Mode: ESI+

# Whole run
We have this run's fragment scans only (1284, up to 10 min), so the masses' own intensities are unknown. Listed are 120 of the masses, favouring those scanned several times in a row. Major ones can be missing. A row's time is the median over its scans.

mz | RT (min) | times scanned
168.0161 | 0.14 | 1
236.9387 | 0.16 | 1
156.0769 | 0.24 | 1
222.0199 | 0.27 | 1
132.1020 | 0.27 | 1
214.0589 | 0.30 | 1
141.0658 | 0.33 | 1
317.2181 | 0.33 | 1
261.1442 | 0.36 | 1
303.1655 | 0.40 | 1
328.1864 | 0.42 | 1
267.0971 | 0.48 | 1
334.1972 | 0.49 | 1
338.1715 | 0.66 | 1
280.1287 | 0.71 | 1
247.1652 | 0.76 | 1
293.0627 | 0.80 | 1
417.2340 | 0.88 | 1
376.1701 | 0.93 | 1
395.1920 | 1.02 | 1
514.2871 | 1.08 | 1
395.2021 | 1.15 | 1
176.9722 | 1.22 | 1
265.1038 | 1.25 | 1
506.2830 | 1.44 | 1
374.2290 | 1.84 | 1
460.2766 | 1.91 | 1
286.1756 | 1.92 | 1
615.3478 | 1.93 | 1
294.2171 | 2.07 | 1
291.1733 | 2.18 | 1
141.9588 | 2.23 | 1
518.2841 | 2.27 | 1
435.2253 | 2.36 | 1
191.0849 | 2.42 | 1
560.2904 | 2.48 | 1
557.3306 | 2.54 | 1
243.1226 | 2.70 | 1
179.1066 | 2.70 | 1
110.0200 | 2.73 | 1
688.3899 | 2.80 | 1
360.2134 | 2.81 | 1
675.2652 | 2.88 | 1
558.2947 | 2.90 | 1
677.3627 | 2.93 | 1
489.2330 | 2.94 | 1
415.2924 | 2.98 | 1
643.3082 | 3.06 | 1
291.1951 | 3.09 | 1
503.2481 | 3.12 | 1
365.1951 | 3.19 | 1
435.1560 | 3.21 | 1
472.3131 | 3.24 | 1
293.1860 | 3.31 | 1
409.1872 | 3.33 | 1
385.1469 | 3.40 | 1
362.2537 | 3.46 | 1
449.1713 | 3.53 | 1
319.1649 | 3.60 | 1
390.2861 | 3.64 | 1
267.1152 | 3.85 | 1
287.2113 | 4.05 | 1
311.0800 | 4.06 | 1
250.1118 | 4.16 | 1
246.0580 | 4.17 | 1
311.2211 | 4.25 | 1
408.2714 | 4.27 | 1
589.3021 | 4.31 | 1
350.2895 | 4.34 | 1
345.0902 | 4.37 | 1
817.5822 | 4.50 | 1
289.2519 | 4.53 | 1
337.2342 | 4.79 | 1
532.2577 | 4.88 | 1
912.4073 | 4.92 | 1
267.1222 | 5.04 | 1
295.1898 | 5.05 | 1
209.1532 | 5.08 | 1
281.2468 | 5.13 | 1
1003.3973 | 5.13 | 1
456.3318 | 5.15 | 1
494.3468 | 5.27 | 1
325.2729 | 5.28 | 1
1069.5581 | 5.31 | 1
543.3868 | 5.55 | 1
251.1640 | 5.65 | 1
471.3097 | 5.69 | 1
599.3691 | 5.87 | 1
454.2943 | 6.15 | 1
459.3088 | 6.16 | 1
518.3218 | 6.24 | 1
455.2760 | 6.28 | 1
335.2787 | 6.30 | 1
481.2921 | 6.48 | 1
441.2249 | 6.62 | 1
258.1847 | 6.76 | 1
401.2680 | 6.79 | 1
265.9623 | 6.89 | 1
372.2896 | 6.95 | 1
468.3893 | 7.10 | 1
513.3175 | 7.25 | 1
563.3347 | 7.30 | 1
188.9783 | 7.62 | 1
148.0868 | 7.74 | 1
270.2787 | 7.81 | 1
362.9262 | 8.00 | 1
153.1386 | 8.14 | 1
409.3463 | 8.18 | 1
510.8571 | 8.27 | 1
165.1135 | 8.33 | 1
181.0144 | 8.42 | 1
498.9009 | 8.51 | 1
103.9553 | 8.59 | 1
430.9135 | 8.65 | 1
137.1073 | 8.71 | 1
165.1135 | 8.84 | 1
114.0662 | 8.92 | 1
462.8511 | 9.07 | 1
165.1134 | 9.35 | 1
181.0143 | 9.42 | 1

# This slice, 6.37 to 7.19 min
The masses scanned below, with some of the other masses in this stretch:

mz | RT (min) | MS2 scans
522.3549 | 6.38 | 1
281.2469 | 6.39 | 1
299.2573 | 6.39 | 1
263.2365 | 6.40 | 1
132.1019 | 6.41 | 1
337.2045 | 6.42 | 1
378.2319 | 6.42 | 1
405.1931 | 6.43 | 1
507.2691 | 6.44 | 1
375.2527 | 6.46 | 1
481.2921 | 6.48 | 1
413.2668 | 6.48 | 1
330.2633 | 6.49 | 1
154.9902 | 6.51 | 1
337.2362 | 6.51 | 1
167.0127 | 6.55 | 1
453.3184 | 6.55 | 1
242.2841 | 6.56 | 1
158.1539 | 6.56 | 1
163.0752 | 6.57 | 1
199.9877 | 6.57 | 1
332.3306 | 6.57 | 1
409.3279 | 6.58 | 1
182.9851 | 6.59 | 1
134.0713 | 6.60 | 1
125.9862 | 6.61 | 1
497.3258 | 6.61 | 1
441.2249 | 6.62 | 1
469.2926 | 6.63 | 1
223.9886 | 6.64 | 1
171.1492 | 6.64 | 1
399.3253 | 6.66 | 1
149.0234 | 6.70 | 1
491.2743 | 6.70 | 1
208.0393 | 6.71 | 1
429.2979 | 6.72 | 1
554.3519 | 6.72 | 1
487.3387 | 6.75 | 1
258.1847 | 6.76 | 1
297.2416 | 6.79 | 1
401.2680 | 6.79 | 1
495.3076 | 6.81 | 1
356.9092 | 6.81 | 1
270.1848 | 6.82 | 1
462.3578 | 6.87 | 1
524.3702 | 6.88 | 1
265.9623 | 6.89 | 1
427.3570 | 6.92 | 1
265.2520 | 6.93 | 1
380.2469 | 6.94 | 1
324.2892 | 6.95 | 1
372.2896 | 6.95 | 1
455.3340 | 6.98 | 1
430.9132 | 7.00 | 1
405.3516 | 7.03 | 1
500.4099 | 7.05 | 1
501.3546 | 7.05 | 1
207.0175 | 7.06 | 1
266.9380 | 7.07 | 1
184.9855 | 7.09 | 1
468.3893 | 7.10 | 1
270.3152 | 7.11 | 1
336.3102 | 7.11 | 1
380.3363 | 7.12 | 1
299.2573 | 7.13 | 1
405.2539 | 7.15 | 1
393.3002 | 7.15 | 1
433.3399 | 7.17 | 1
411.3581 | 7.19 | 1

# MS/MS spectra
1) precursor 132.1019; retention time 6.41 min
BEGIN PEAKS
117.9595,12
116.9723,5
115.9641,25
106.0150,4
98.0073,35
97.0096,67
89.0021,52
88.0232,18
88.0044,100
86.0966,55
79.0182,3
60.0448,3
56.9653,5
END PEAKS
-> Losses from the precursor: CH2O2 to 86.0966. Ion formula C6H14NO2+; adduct and structure open. Some main peaks are unassigned, so the spectrum may be mixed.

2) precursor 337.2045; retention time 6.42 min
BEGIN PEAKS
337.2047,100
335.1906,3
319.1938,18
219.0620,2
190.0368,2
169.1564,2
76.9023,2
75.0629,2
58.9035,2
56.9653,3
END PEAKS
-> Losses from the precursor: H2O to 319.1938. Formula candidates: C17H29N4OS+, score 0.26.

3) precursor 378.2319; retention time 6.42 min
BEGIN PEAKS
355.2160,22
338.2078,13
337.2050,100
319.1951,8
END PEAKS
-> No confident match or formula.

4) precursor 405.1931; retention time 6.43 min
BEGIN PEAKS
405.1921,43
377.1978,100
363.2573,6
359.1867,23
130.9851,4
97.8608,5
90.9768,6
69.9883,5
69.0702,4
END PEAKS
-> Losses from the precursor: CO to 377.1978, CH2O2 to 359.1867. Tentative composition C23H25N4O3+. This scan alone may not settle the call. Confidence 0.71.

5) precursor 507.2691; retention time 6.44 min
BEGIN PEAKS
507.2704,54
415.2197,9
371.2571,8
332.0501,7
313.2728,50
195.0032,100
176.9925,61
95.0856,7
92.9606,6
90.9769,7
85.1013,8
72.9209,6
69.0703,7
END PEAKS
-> Peaks explained: 371.2571 C17H40O6P+, 313.2728 C19H37O3+, 195.0032 C3H9NaO6P+, 176.9925 C3H7NaO5P+, 95.0856 C7H11+, 85.1013 C6H13+. Likely the lipid LPG 16:0 (C22H45O9P, [M+Na]+). Confidence 0.90.

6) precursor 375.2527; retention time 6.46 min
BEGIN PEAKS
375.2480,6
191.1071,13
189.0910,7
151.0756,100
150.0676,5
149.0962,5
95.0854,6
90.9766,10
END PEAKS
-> C23H35O4+; most likely C23H34O4 as [M+H]+. No structure assigned. Confidence 0.86.
Possible structures for C23H34O4 [M+H]+ (probability):
- 0.42 CC(=CCCC1(C)CCc2cc(O)c(C)c(C)c2O1)CCCC(C)C(=O)O
- 0.58 something else

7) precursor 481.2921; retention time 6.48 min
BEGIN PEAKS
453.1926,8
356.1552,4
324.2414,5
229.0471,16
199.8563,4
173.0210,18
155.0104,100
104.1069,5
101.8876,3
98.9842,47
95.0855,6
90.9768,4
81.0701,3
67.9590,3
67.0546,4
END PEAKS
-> Assigned product ions: 229.0471 C6H14O7P+, 173.0210 C3H10O6P+, 155.0104 C3H8O5P+, 98.9842 H4O4P+. C23H46O8P+; most likely C23H45O8P as [M+H]+. No structure assigned. Confidence 0.71. Likely class: Glycerophospholipids.

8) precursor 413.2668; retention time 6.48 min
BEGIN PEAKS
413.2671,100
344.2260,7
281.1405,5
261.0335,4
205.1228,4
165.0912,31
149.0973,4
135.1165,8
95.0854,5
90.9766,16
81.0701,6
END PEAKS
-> Tentative composition C26H37O4+. This scan alone may not settle the call. Confidence 0.87.

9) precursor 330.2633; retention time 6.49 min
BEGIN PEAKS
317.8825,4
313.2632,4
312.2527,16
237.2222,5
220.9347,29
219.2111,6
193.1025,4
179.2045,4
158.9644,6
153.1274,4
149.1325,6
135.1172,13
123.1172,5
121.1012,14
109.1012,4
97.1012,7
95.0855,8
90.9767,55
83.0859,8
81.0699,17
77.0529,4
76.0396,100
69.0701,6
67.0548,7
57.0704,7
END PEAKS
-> Losses from the precursor: H2O to 312.2527. Assigned ions: 312.2527 C18H34NO3+, 121.1012 C9H13+, 81.0699 C6H9+, 76.0396 C2H6NO2+. [M+H]+ of C18H35NO4; a weak lead is 3-hydroxyhexadecanoyl glycine, CCCCCCCCCCCCCC(O)CC(=O)NCC(=O)O or something close to it. Confidence 0.69. Likely class: Carboxylic acids and derivatives.

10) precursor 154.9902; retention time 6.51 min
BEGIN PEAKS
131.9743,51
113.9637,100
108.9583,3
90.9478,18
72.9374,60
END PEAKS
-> Reads as inorganic or metal-containing ion. Confidence 0.80.

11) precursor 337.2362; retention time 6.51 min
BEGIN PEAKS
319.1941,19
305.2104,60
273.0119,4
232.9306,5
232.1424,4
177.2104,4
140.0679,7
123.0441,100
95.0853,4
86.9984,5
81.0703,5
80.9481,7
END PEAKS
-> Losses from the precursor: CH4O to 305.2104. Fragment formulas: 305.2104 C19H29O3+, 123.0441 C7H7O2+, 95.0853 C7H11+, 81.0703 C6H9+. Tentative composition C20H33O4+. Confidence 0.52.
Possible structures for C20H32O4 [M+H]+ (probability):
- 0.14 COC(=O)CCCCCCCCCCCCc1cc(O)cc(O)c1 (in silico)
- 0.86 something else

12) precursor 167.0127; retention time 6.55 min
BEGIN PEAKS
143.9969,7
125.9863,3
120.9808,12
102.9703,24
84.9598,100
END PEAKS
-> Reads as inorganic or metal-containing ion. Confidence 0.80.

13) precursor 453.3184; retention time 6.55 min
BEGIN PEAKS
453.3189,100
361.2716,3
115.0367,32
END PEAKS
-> Assigned product ions: 361.2716 C21H38NaO3+, 115.0367 C3H8NaO3+. C24H46NaO6+; most likely C24H46O6 as [M+Na]+. No structure assigned. Confidence 0.99.

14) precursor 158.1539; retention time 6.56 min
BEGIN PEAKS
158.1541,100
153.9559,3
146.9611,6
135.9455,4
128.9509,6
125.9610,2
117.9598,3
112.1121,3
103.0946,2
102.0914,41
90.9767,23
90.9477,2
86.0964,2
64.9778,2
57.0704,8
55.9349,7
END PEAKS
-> Losses from the precursor: C4H8 to 102.0914. Fragment formulas: 112.1121 C7H14N+, 102.0914 C5H12NO+, 57.0704 C4H9+. C9H20NO+; most likely C9H19NO as [M+H]+. No structure assigned. Confidence 0.87.
Possible structures for C9H19NO [M+H]+ (probability):
- 0.06 3-methyl-N-(2-methylpropyl)butanamide, CC(C)CNC(=O)CC(C)C
- 0.06 N-(2-methylpropyl)pentanamide, CCCCC(=O)NCC(C)C
- 0.05 N,N-dibutylformamide, CCCCN(C=O)CCCC
- 0.83 something else

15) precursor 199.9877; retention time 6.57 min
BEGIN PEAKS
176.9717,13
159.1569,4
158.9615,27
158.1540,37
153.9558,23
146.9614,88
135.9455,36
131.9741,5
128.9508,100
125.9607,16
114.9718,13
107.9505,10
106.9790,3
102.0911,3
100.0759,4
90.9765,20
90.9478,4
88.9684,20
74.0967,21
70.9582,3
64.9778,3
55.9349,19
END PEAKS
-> Reads as inorganic or metal-containing ion. Confidence 0.80.

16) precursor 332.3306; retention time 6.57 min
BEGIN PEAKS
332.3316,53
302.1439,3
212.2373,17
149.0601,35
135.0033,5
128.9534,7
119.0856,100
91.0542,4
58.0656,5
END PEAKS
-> Fragment formulas: 212.2373 C14H30N+, 119.0856 C9H11+. Likely dodecyl-[(4-ethylphenyl)methyl]-dimethylazanium, CCCCCCCCCCCC[N+](C)(C)Cc1ccc(CC)cc1 or a close isomer (C23H42N, [M]+). Confidence 0.74. Likely class: Benzene and substituted derivatives.

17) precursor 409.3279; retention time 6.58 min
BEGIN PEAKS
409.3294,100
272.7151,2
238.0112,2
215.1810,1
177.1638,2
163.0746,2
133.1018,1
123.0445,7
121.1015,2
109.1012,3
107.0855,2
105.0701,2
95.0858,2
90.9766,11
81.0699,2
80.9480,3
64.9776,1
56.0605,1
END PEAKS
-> Low-mass fragments fit 123.0445 C7H7O2+, 121.1015 C9H13+, 109.1012 C8H13+, 107.0855 C8H11+, 105.0701 C8H9+.

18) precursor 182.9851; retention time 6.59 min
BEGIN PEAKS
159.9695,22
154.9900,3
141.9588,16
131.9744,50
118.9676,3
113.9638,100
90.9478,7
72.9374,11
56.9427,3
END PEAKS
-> Reads as inorganic or metal-containing ion. Confidence 0.80.

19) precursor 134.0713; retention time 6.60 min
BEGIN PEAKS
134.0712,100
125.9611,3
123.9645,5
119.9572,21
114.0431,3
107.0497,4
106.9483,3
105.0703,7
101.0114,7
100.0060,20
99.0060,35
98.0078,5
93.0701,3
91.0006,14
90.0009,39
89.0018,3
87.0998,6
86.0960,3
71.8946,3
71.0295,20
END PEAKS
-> Ion formula C7H8N3+; adduct and structure open. This scan alone may not settle the call. Some main peaks are unassigned, so the spectrum may be mixed.

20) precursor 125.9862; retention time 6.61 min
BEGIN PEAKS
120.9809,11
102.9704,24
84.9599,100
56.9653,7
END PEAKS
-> Reads as calcium adduct ion (CaC3H4NO2+). Confidence 0.65.

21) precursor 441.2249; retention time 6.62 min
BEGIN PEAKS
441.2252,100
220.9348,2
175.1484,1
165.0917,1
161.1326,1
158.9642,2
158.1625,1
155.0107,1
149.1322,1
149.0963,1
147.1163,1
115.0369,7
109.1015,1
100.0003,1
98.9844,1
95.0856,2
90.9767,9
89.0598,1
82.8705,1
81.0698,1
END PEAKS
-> Tentative composition C24H34NaO6+. This scan alone may not settle the call. Confidence 0.77.

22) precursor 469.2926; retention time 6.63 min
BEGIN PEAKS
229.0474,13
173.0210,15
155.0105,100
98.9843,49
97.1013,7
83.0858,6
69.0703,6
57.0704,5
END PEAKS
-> Elutes with scan 13, and together they fit one molecule, C24H46O6, as [M+Na]+ there and [M+K]+ here. Going by this scan only: Fragments: 229.0474 C6H14O7P+, 173.0210 C3H10O6P+, 155.0105 C3H8O5P+, 98.9843 H4O4P+. Lipid LPG O-16:1 (C22H45O8P, [M+H]+); chains and positions are not fixed. Confidence 0.93.

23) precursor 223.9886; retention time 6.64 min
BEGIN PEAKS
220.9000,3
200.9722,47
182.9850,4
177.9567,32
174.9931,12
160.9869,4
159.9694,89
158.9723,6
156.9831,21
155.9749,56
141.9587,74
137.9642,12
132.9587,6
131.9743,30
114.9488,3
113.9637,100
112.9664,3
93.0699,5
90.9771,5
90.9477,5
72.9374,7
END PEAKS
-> Reads as inorganic or metal-containing ion. Confidence 0.80.

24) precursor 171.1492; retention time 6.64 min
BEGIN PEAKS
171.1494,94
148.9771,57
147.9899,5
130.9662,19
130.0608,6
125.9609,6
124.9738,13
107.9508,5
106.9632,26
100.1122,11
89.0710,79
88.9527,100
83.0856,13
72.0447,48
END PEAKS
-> Fragment formulas: 100.1122 C6H14N+, 89.0710 C3H9N2O+, 83.0856 C6H11+, 72.0447 C3H6NO+. C9H19N2O+; most likely C9H18N2O as [M+H]+. No structure assigned.

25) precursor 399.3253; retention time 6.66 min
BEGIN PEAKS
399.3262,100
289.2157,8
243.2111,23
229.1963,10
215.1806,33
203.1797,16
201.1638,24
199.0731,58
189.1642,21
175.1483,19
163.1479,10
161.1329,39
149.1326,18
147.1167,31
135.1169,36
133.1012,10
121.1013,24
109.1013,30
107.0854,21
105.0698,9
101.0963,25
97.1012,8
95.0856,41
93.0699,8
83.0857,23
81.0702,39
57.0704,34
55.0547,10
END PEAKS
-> Fragment formulas: 161.1329 C12H17+, 135.1169 C10H15+, 95.0856 C7H11+, 81.0702 C6H9+. Ion formula C27H43O2+; adduct and structure open. Confidence 1.00.
Possible structures (probability):
- 0.10 3-hydroxy-5-cholestenoic acid, CC(CCCC(C)C1CCC2C3CC=C4CC(O)CCC4(C)C3CCC12C)C(=O)O as [M+H-H2O]+
- 0.04 3beta,7beta-Dihydroxy-5beta-cholestan-26-oic acid, CC(CCCC(C)C1CCC2C3C(O)CC4CC(O)CCC4(C)C3CCC12C)C(=O)O as [M+H-2H2O]+
- 0.86 something else

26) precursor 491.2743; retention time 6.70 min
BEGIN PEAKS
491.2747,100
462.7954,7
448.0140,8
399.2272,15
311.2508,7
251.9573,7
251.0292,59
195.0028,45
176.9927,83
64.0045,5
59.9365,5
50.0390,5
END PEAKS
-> Appears at about the same time as scan 22, and the two masses fit one molecule, C22H45O8P, as [M+H]+ there and [M+Na]+ here. Assigned product ions: 251.0292 C6H13NaO7P+, 176.9927 C3H7NaO5P+. Tentatively the lipid LPG O-16:1 (C22H45O8P, [M+Na]+). Confidence 0.69.

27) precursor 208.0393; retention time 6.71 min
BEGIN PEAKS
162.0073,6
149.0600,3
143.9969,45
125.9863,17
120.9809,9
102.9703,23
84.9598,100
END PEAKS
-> Reads as calcium adduct ion (CaC7H10N3O2+). Confidence 0.80.

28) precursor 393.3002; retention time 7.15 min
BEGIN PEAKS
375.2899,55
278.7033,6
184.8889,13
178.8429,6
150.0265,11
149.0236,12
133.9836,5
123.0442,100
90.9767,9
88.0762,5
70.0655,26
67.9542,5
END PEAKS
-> Losses from the precursor: H2O to 375.2899. Low-mass fragments fit 70.0655 C4H8N+.

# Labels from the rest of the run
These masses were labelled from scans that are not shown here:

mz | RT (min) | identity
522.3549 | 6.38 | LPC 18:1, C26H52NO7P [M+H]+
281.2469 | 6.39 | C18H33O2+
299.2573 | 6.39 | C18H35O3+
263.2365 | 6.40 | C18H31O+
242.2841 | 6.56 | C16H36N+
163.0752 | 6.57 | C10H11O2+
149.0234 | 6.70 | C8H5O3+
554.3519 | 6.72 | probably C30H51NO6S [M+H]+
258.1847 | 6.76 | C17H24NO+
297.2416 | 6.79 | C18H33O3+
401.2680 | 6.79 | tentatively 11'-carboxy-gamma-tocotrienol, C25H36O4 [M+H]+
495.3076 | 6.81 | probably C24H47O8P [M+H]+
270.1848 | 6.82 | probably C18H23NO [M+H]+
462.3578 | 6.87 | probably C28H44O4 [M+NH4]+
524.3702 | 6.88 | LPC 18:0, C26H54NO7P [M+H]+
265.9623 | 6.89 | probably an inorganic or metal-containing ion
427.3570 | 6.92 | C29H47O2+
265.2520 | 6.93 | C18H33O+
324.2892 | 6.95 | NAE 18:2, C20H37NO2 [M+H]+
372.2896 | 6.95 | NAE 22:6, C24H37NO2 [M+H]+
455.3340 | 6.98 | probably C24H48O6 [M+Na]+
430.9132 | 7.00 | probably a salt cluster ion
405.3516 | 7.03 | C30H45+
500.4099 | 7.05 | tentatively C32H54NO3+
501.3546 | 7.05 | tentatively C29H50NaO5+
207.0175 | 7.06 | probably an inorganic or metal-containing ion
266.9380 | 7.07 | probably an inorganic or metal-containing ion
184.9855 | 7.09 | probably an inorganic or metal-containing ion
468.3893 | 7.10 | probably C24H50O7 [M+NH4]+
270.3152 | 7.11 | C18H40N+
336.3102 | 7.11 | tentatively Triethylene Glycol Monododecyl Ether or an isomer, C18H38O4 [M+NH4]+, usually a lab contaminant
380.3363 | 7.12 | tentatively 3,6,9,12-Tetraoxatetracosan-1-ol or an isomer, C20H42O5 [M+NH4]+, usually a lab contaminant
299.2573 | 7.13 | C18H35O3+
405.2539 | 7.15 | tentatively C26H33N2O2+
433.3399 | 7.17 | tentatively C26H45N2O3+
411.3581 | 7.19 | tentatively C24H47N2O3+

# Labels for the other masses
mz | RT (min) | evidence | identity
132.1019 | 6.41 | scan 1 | probably C6H14NO2+ (the spectrum may be mixed)
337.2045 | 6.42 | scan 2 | unassigned
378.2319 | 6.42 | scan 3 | unassigned
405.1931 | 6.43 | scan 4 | tentatively C23H25N4O3+
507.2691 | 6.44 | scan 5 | likely LPG 16:0, C22H45O9P [M+Na]+
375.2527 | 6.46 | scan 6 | probably C23H34O4 [M+H]+
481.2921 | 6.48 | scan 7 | probably C23H45O8P [M+H]+
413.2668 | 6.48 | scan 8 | tentatively C26H37O4+
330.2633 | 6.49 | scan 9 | tentatively 3-hydroxyhexadecanoyl glycine or an isomer, C18H35NO4 [M+H]+
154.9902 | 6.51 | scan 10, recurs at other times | probably an inorganic or metal-containing ion (perhaps background, or a peak's tail)
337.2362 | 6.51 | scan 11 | tentatively C20H33O4+
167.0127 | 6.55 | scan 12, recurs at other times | probably an inorganic or metal-containing ion (perhaps background, or a peak's tail)
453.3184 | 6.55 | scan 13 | probably C24H46O6 [M+Na]+
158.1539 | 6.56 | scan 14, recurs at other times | probably C9H19NO [M+H]+ (perhaps background, or a peak's tail)
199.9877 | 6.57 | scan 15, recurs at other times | probably an inorganic or metal-containing ion (perhaps background, or a peak's tail)
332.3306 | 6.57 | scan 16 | likely dodecyl-[(4-ethylphenyl)methyl]-dimethylazanium or an isomer, C23H42N [M]+, usually a lab contaminant
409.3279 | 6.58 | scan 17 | unassigned
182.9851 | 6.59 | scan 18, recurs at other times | probably an inorganic or metal-containing ion (perhaps background, or a peak's tail)
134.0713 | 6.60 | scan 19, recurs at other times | probably C7H8N3+ (the spectrum may be mixed) (perhaps background, or a peak's tail)
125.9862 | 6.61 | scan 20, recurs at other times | probably a calcium adduct ion (perhaps background, or a peak's tail)
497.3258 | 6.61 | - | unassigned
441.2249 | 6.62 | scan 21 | tentatively C24H34NaO6+
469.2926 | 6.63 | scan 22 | LPG O-16:1, C22H45O8P [M+H]+
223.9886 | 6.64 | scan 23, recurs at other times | probably an inorganic or metal-containing ion (perhaps background, or a peak's tail)
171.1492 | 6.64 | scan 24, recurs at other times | probably C9H18N2O [M+H]+ (perhaps background, or a peak's tail)
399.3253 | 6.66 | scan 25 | C27H43O2+
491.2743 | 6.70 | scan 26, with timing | probably [M+Na]+ of the molecule that gives 469.2926 (LPG O-16:1)
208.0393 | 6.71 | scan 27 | probably a calcium adduct ion
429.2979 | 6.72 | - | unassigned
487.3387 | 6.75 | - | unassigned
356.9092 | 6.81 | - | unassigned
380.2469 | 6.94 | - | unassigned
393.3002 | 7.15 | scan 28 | unassigned

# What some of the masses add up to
- At 6.63 min, 2 masses probably come from one molecule, LPG O-16:1 (C22H45O8P): 469.2926 [M+H]+ and 491.2743 [M+Na]+.